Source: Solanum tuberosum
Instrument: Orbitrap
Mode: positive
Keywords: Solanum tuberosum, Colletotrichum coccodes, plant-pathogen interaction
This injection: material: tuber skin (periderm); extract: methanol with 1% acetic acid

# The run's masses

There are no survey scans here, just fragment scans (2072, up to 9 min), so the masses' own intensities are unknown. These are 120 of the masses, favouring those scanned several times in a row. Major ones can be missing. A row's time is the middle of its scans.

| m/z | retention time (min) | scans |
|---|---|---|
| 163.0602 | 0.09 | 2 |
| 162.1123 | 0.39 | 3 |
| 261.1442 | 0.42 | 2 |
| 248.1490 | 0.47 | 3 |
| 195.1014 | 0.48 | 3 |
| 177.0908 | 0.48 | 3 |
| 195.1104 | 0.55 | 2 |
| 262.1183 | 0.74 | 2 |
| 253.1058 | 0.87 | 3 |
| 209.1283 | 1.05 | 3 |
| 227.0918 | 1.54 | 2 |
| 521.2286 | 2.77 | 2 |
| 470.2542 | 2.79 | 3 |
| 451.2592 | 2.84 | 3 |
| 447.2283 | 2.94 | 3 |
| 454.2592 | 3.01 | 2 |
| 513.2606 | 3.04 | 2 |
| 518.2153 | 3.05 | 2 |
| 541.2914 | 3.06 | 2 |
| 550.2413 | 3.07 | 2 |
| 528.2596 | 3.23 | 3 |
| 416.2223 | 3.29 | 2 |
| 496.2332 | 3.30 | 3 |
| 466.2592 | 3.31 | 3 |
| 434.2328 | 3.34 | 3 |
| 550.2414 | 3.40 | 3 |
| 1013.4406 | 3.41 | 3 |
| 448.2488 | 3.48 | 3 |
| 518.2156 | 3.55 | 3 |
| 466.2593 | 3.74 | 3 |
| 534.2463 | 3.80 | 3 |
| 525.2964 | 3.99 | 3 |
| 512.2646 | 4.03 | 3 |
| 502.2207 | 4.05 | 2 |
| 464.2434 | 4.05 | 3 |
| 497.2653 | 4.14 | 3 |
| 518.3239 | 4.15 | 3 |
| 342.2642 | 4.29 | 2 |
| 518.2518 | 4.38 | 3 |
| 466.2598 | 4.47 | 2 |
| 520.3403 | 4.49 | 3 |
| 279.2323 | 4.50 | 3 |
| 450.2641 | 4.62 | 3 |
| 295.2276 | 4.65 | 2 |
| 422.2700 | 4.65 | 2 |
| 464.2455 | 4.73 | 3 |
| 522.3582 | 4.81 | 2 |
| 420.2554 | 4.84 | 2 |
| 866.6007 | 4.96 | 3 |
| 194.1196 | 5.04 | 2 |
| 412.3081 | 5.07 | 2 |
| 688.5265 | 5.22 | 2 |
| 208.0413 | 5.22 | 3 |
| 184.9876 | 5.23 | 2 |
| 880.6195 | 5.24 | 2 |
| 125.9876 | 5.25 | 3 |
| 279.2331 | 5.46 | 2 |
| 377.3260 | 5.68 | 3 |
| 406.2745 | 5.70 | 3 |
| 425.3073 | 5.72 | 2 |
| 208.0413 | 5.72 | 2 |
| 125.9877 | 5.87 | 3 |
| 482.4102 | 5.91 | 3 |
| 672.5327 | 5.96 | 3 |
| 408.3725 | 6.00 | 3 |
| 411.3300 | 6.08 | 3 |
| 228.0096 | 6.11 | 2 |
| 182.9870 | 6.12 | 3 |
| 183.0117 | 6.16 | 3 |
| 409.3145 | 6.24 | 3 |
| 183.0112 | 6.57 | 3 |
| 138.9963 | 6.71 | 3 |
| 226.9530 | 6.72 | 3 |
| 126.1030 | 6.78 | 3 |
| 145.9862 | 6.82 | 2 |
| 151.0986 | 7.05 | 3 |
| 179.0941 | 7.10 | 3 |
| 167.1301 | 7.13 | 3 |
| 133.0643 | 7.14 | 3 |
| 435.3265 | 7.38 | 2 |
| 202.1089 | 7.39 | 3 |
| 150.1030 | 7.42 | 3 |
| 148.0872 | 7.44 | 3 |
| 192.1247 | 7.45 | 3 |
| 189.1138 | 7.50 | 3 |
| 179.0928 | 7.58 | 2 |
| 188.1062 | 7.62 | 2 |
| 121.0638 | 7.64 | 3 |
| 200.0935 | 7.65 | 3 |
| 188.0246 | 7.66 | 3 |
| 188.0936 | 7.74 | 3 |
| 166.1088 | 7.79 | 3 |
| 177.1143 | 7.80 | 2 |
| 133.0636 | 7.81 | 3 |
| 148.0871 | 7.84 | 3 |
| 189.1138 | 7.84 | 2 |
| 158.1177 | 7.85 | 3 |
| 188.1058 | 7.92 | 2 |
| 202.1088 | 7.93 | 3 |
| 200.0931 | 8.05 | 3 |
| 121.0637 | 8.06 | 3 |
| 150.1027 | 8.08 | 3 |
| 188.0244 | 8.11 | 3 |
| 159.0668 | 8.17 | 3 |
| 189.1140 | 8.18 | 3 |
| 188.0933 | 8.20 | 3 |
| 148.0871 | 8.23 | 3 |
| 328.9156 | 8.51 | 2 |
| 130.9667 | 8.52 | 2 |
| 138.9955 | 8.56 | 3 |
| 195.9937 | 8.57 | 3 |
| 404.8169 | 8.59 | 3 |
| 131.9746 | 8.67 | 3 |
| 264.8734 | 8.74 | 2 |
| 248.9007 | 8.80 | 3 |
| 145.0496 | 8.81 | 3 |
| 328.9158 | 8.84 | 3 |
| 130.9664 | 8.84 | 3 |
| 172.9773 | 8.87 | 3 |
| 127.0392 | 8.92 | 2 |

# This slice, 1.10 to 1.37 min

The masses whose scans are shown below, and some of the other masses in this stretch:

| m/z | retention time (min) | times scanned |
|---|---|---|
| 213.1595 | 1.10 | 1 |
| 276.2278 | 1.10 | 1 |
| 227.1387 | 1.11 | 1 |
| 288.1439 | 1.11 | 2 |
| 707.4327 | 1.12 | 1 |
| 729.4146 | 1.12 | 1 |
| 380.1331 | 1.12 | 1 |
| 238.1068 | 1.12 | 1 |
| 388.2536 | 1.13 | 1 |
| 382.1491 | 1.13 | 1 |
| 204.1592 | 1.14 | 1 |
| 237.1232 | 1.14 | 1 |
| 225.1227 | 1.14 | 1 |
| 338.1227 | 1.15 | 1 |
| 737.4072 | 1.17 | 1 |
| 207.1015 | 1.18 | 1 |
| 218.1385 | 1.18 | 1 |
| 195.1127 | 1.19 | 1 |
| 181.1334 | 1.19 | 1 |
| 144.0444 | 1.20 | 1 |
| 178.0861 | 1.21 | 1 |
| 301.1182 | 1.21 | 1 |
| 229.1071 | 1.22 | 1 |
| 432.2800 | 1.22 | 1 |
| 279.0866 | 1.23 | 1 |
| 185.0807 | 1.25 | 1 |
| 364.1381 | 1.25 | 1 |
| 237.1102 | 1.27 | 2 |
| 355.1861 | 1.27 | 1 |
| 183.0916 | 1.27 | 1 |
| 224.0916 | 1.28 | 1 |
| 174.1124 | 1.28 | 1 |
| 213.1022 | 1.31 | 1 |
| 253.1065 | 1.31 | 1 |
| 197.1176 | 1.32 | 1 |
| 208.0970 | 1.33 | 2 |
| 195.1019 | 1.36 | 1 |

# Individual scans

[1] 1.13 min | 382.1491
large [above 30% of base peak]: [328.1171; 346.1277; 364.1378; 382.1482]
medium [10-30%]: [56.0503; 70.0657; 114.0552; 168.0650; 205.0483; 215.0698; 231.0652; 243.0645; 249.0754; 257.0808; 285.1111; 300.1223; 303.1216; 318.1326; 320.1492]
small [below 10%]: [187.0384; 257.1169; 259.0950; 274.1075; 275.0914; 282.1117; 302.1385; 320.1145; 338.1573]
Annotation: C18H24NO8+; most likely C18H23NO8 as [M+H]+. No structure assigned.
Peak assignments:
  56.0503 C3H6N+
  70.0657 C4H8N+
  114.0552 C5H8NO2+
  168.0650 C8H10NO3+
  187.0384 C11H7O3+
  215.0698 C13H11O3+
  231.0652 C13H11O4+
  249.0754 C13H13O5+
  257.0808 C15H13O4+
  257.1169 C16H17O3+
  274.1075 C15H16NO4+
  275.0914 C15H15O5+
  282.1117 C17H16NO3+
  285.1111 C17H17O4+
  300.1223 C17H18NO4+
  302.1385 C17H20NO4+ (loss of CH4O4)
  303.1216 C17H19O5+ (loss of CH5NO3)
  318.1326 C17H20NO5+ (loss of CH2O2 + H2O)
  320.1145 C16H18NO6+ (loss of C2H6O2)
  320.1492 C17H22NO5+ (loss of CH2O3)
  328.1171 C18H18NO5+ (loss of 3 H2O)
  346.1277 C18H20NO6+ (loss of 2 H2O)
  364.1378 C18H22NO7+ (loss of H2O)
  382.1482 precursor

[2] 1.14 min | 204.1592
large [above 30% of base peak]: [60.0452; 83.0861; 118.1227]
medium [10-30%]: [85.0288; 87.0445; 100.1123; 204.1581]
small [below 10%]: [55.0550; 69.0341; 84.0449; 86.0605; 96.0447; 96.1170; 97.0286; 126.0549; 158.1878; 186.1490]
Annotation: Ion formula C10H22NO3+; adduct and structure open.
Peak assignments:
  55.0550 C4H7+
  60.0452 C2H6NO+
  69.0341 C4H5O+
  83.0861 C6H11+
  85.0288 C4H5O2+
  86.0605 C4H8NO+
  87.0445 C4H7O2+
  96.0447 C5H6NO+
  97.0286 C5H5O2+
  100.1123 C6H14N+
  118.1227 C6H16NO+ (loss of C4H6O2)
  186.1490 C10H20NO2+ (loss of H2O)
  204.1581 precursor

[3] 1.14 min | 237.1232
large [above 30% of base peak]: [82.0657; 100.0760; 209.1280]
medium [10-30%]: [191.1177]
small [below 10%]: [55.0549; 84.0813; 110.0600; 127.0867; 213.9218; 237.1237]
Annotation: Ion formula C12H17N2O3+; adduct and structure open.
Peak assignments:
  82.0657 C5H8N+
  100.0760 C5H10NO+
  191.1177 C11H15N2O+ (loss of CH2O2)
  209.1280 C11H17N2O2+ (loss of CO)
  237.1237 precursor

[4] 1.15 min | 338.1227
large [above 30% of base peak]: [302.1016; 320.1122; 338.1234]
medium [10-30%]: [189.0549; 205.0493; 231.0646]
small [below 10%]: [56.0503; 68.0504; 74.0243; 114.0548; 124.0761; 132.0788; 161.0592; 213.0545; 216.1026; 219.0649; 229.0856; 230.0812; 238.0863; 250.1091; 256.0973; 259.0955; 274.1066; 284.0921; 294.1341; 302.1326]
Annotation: C16H20NO7+; most likely C16H19NO7 as [M+H]+. No structure assigned.
Peak assignments:
  74.0243 C2H4NO2+
  189.0549 C11H9O3+
  205.0493 C11H9O4+
  213.0545 C13H9O3+
  216.1026 C13H14NO2+
  219.0649 C12H11O4+
  229.0856 C14H13O3+
  230.0812 C13H12NO3+
  231.0646 C13H11O4+
  238.0863 C15H12NO2+
  256.0973 C15H14NO3+
  259.0955 C15H15O4+ (loss of CH5NO3)
  274.1066 C15H16NO4+ (loss of CH2O2 + H2O)
  284.0921 C16H14NO4+ (loss of 3 H2O)
  302.1016 C16H16NO5+ (loss of 2 H2O)
  320.1122 C16H18NO6+ (loss of H2O)
  338.1234 precursor

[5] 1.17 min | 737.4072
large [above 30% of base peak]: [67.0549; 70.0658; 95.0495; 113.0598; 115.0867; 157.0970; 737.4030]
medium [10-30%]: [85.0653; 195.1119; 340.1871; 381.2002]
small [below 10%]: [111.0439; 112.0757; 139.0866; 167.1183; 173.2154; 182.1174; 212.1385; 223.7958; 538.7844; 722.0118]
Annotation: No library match. No formula scored well. Fragments with one fitting formula: 115.0867 C5H11N2O+, 70.0658 C4H8N+, 67.0549 C5H7+.

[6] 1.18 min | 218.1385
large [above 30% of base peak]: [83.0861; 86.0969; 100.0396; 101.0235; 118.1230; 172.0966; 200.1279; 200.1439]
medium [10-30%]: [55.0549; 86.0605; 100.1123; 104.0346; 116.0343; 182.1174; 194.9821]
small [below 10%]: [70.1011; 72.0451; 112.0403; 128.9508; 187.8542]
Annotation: Ion formula C10H20NO4+; adduct and structure open.
Peak assignments:
  55.0549 C4H7+
  72.0451 C3H6NO+
  83.0861 C6H11+
  86.0605 C4H8NO+
  86.0969 C5H12N+
  100.0396 C4H6NO2+
  100.1123 C6H14N+
  101.0235 C4H5O3+
  104.0346 C3H6NO3+
  112.0403 C5H6NO2+
  116.0343 C4H6NO3+
  118.1230 C6H16NO+
  172.0966 C8H14NO3+ (loss of C2H6O)
  182.1174 C10H16NO2+ (loss of 2 H2O)
  200.1279 C10H18NO3+ (loss of H2O)

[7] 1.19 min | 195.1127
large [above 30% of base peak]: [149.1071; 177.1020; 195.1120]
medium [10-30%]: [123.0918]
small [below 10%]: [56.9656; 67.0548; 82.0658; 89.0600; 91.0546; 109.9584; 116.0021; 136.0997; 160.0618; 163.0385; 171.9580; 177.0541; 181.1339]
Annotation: Ion formula C10H15N2O2+; adduct and structure open.
Peak assignments:
  123.0918 C7H11N2+ (loss of C3H4O2)
  149.1071 C9H13N2+ (loss of CH2O2)
  177.1020 C10H13N2O+ (loss of H2O)
  195.1120 precursor

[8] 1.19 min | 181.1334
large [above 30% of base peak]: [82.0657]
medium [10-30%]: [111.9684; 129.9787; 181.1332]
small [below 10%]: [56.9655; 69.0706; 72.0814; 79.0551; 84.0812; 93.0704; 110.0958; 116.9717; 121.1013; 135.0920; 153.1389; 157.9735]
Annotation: Ion formula C10H17N2O+; adduct and structure open. Likely class: Carboxylic acids and derivatives.
Peak assignments:
  72.0814 C4H10N+
  82.0657 C5H8N+ (loss of C5H9NO)
  84.0812 C5H10N+ (loss of C5H7NO)
  121.1013 C9H13+ (loss of CH4N2O)
  153.1389 C9H17N2+ (loss of CO)
  181.1332 precursor

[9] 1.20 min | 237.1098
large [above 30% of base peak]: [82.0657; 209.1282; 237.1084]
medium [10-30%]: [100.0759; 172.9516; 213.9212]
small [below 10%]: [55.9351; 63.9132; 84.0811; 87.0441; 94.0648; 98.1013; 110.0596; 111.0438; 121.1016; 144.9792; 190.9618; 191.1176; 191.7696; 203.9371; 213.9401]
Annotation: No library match. No formula scored well. Fragments with one fitting formula: 84.0811 C5H10N+, 82.0657 C5H8N+.

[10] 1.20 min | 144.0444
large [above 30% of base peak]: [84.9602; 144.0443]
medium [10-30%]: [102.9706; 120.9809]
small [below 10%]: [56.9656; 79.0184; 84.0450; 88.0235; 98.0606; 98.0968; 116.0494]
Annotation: Tentative composition C9H6NO+. Much of the strong signal is not assigned to this ion.

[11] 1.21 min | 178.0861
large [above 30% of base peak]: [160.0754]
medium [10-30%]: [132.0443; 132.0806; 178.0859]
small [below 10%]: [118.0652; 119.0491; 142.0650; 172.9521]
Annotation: C10H12NO2+; most likely C10H11NO2 as [M+H]+. No structure assigned.
Chance of each structure for C10H11NO2 [M+H]+:
  3-(2-hydroxyethyl)-1,3-dihydroindol-2-one, O=C1Nc2ccccc2C1CCO (0.09)
  3-hydroxy-1,3,4,5-tetrahydro-1-benzazepin-2-one, O=C1Nc2ccccc2CCC1O (0.08)
  3a-Hydroxyfuroindoline, OC12CCOC1Nc1ccccc12 (0.04)
  CC1c2ccccc2NC(=O)C1O (in silico) (0.03)
  something else (0.76)
Peak assignments:
  118.0652 C8H8N+ (loss of C2H4O2)
  132.0443 C8H6NO+ (loss of C2H6O)
  132.0806 C9H10N+ (loss of CH2O2)
  142.0650 C10H8N+ (loss of 2 H2O)
  160.0754 C10H10NO+ (loss of H2O)
  178.0859 precursor

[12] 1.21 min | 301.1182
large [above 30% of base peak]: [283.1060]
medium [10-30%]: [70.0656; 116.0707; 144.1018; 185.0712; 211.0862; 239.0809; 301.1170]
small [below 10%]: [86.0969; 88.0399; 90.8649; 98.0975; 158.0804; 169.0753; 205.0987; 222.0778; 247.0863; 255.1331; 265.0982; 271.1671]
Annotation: C16H17N2O4+; most likely C16H16N2O4 as [M+H]+. No structure assigned.

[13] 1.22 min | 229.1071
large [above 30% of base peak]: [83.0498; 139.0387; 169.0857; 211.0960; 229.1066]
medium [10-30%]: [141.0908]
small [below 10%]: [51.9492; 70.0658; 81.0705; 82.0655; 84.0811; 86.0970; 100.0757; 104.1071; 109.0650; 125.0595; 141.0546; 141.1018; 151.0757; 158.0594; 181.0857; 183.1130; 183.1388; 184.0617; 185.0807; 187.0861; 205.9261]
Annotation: C11H17O5+; most likely C11H16O5 as [M+H]+. No structure assigned.
Peak assignments:
  81.0705 C6H9+
  83.0498 C5H7O+
  109.0650 C7H9O+
  125.0595 C7H9O2+
  139.0387 C7H7O3+ (loss of C4H10O2)
  141.0546 C7H9O3+ (loss of C4H8O2)
  141.0908 C8H13O2+ (loss of C3H4O3)
  169.0857 C9H13O3+ (loss of C2H4O2)
  181.0857 C10H13O3+ (loss of CH4O2)
  185.0807 C9H13O4+ (loss of C2H4O)
  211.0960 C11H15O4+ (loss of H2O)
  229.1066 precursor

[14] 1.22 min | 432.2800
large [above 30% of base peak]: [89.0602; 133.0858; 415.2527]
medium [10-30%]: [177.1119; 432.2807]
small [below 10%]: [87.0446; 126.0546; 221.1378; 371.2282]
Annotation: [M+NH4]+ of C18H38O10, probably Nonaethylene glycol, OCCOCCOCCOCCOCCOCCOCCOCCOCCO.
Chance of each structure for C18H38O10 [M+NH4]+:
  Nonaethylene glycol, OCCOCCOCCOCCOCCOCCOCCOCCOCCO (0.88)
  something else (0.12)
Peak assignments:
  87.0446 C4H7O2+
  89.0602 C4H9O2+ (*CCOCCO)
  133.0858 C6H13O3+ (*CCOCCOCCO)
  177.1119 C8H17O4+ (*CCOCCOCCOCCO)
  415.2527 C18H39O10+ (loss of NH3)
  432.2807 precursor

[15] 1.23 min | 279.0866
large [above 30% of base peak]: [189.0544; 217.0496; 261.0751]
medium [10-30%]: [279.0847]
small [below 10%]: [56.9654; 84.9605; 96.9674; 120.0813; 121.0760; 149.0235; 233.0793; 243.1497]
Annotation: C14H15O6+; most likely C14H14O6 as [M+H]+. No structure assigned.
Peak assignments:
  149.0235 C8H5O3+
  189.0544 C11H9O3+ (loss of C3H6O3)
  217.0496 C12H9O4+ (loss of C2H6O2)
  261.0751 C14H13O5+ (loss of H2O)
  279.0847 precursor

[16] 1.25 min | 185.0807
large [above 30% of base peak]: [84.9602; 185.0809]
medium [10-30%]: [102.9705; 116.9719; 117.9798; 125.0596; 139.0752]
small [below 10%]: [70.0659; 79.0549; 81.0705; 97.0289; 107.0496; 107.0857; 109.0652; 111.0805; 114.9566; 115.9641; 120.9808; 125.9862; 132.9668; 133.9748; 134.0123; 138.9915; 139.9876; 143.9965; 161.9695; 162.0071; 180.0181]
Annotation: Tentative composition C9H13O4+.

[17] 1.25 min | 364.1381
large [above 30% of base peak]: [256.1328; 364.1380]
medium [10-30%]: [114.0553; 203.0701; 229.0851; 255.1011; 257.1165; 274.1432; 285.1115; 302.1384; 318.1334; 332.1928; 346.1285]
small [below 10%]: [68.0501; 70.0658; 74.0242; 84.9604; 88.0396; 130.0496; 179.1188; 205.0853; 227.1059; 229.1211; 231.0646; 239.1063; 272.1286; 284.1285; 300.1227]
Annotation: Tentative composition C18H22NO7+.
Peak assignments:
  68.0501 C4H6N+
  70.0658 C4H8N+
  74.0242 C2H4NO2+
  88.0396 C3H6NO2+
  114.0553 C5H8NO2+
  130.0496 C5H8NO3+
  203.0701 C12H11O3+
  205.0853 C12H13O3+
  227.1059 C15H15O2+
  229.0851 C14H13O3+
  231.0646 C13H11O4+
  239.1063 C16H15O2+
  255.1011 C16H15O3+
  256.1328 C16H18NO2+
  257.1165 C16H17O3+
  272.1286 C16H18NO3+ (loss of C2H4O4)
  274.1432 C16H20NO3+ (loss of C2H2O4)
  284.1285 C17H18NO3+ (loss of CH4O4)
  285.1115 C17H17O4+ (loss of CH5NO3)
  300.1227 C17H18NO4+ (loss of CH2O2 + H2O)
  302.1384 C17H20NO4+ (loss of CH2O3)
  318.1334 C17H20NO5+ (loss of CH2O2)
  346.1285 C18H20NO6+ (loss of H2O)
  364.1380 precursor

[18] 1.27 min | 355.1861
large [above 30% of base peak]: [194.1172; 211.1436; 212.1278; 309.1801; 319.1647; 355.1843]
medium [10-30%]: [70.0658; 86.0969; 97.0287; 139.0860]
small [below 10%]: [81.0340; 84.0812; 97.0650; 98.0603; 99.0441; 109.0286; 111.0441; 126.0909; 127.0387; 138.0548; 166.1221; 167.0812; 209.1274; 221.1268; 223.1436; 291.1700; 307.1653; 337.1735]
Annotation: C17H27N2O6+; most likely C17H26N2O6 as [M+H]+. No structure assigned.
Chance of each structure for C17H26N2O6 [M+H]+:
  CC(C)CC1C(=O)N2CCCC2C2(O)OC(C(=O)O)(C(C)C)C(=O)N12 (0.26)
  something else (0.74)
Peak assignments:
  70.0658 C4H8N+
  81.0340 C5H5O+
  84.0812 C5H10N+
  86.0969 C5H12N+
  97.0287 C5H5O2+
  97.0650 C6H9O+
  98.0603 C5H8NO+
  99.0441 C5H7O2+
  109.0286 C6H5O2+
  111.0441 C6H7O2+
  126.0909 C7H12NO+
  127.0387 C6H7O3+
  138.0548 C7H8NO2+
  139.0860 C7H11N2O+
  166.1221 C10H16NO+
  167.0812 C8H11N2O2+
  194.1172 C11H16NO2+
  211.1436 C11H19N2O2+
  212.1278 C11H18NO3+
  223.1436 C12H19N2O2+
  291.1700 C16H23N2O3+ (loss of CH2O2 + H2O)
  307.1653 C16H23N2O4+ (loss of CH4O2)
  309.1801 C16H25N2O4+ (loss of CH2O2)
  319.1647 C17H23N2O4+ (loss of 2 H2O)
  355.1843 precursor

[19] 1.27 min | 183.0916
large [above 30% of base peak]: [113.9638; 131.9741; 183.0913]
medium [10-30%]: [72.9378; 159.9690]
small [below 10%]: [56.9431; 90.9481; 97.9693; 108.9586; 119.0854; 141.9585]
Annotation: Reads as inorganic or metal-containing ion. This scan alone may not settle the call.

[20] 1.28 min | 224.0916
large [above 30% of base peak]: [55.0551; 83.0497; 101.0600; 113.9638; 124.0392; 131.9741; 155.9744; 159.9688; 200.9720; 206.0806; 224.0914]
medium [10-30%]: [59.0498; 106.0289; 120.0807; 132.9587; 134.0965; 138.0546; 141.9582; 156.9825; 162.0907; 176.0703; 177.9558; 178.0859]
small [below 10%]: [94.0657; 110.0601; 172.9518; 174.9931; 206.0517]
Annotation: C11H14NO4+; most likely C11H14NO4 as [M]+. No structure assigned.
Chance of each structure for C11H14NO4 [M]+:
  O=C(O)CCCC[n+]1cccc(C(=O)O)c1 (in silico) (0.11)
  something else (0.89)
Peak assignments:
  55.0551 C4H7+
  59.0498 C3H7O+
  83.0497 C5H7O+
  94.0657 C6H8N+
  101.0600 C5H9O2+
  106.0289 C6H4NO+
  110.0601 C6H8NO+
  120.0807 C8H10N+
  124.0392 C6H6NO2+
  134.0965 C9H12N+ (loss of C2H2O4)
  138.0546 C7H8NO2+ (loss of C4H6O2)
  162.0907 C10H12NO+ (loss of CH2O3)
  176.0703 C10H10NO2+ (loss of CH4O2)
  178.0859 C10H12NO2+ (loss of CH2O2)
  206.0806 C11H12NO3+ (loss of H2O)
  224.0914 precursor

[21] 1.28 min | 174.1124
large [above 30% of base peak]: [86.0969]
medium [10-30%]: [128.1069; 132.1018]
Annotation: [M+H]+ of C8H15NO3; a weak lead is N-acetyl-l-leucine, CC(=O)NC(CC(C)C)C(=O)O or something close to it. This scan alone may not settle the call.
Peak assignments:
  86.0969 C5H12N+ (loss of C3H4O3)
  128.1069 C7H14NO+ (loss of CH2O2)
  132.1018 C6H14NO2+ (loss of C2H2O)

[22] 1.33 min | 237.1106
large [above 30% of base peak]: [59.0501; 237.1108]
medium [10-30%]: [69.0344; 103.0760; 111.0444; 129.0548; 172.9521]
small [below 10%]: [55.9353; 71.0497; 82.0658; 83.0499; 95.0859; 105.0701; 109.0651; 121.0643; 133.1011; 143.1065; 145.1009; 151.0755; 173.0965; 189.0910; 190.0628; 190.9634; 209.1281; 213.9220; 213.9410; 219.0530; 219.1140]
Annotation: Tentative composition C13H17O4+. This spectrum alone may not be enough to confirm it.
Peak assignments:
  59.0501 C3H7O+
  69.0344 C4H5O+
  71.0497 C4H7O+
  83.0499 C5H7O+
  95.0859 C7H11+
  103.0760 C5H11O2+
  105.0701 C8H9+
  109.0651 C7H9O+
  111.0444 C6H7O2+
  121.0643 C8H9O+
  129.0548 C6H9O3+
  133.1011 C10H13+
  145.1009 C11H13+ (loss of C2H4O4)
  151.0755 C9H11O2+ (loss of C4H6O2)
  173.0965 C12H13O+ (loss of CH2O2 + H2O)
  189.0910 C12H13O2+ (loss of CH4O2)
  190.0628 C11H10O3+•
  237.1108 precursor

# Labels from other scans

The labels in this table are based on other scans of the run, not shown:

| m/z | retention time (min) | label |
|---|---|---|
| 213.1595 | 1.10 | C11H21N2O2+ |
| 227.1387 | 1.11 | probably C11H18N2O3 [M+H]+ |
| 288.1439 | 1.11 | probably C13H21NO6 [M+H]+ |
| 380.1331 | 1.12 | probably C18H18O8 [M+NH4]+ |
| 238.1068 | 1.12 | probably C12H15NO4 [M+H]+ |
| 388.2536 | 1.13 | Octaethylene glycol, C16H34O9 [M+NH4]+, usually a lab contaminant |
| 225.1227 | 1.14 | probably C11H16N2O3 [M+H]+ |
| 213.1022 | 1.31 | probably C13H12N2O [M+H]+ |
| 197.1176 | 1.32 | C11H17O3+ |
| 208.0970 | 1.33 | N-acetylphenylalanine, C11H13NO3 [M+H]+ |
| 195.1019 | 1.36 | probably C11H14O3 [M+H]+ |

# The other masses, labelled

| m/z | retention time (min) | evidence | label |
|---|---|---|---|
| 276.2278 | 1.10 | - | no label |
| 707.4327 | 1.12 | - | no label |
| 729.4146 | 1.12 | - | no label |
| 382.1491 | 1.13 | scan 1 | probably C18H23NO8 [M+H]+ |
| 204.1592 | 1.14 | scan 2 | C10H22NO3+ |
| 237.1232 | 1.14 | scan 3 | C12H17N2O3+ |
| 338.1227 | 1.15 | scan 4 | probably C16H19NO7 [M+H]+ |
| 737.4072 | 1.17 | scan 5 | no label |
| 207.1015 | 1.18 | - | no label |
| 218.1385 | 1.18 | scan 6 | C10H20NO4+ |
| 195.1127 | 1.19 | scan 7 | C10H15N2O2+ |
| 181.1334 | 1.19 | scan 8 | C10H17N2O+ |
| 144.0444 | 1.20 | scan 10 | tentatively C9H6NO+ (the spectrum may be mixed) |
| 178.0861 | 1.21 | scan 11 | probably C10H11NO2 [M+H]+ |
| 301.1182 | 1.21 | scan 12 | probably C16H16N2O4 [M+H]+ |
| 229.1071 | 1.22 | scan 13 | probably C11H16O5 [M+H]+ |
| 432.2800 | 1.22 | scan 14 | likely Nonaethylene glycol, C18H38O10 [M+NH4]+, usually a lab contaminant |
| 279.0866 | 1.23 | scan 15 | probably C14H14O6 [M+H]+ |
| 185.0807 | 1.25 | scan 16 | tentatively C9H13O4+ |
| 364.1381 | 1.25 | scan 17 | tentatively C18H22NO7+ |
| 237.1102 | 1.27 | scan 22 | tentatively C13H17O4+ |
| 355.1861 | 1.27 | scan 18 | probably C17H26N2O6 [M+H]+ |
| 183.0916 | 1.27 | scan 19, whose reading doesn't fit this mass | no label |
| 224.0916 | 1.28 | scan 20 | probably C11H14NO4 [M]+ |
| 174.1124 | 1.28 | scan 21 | tentatively N-acetyl-l-leucine or an isomer, C8H15NO3 [M+H]+ |
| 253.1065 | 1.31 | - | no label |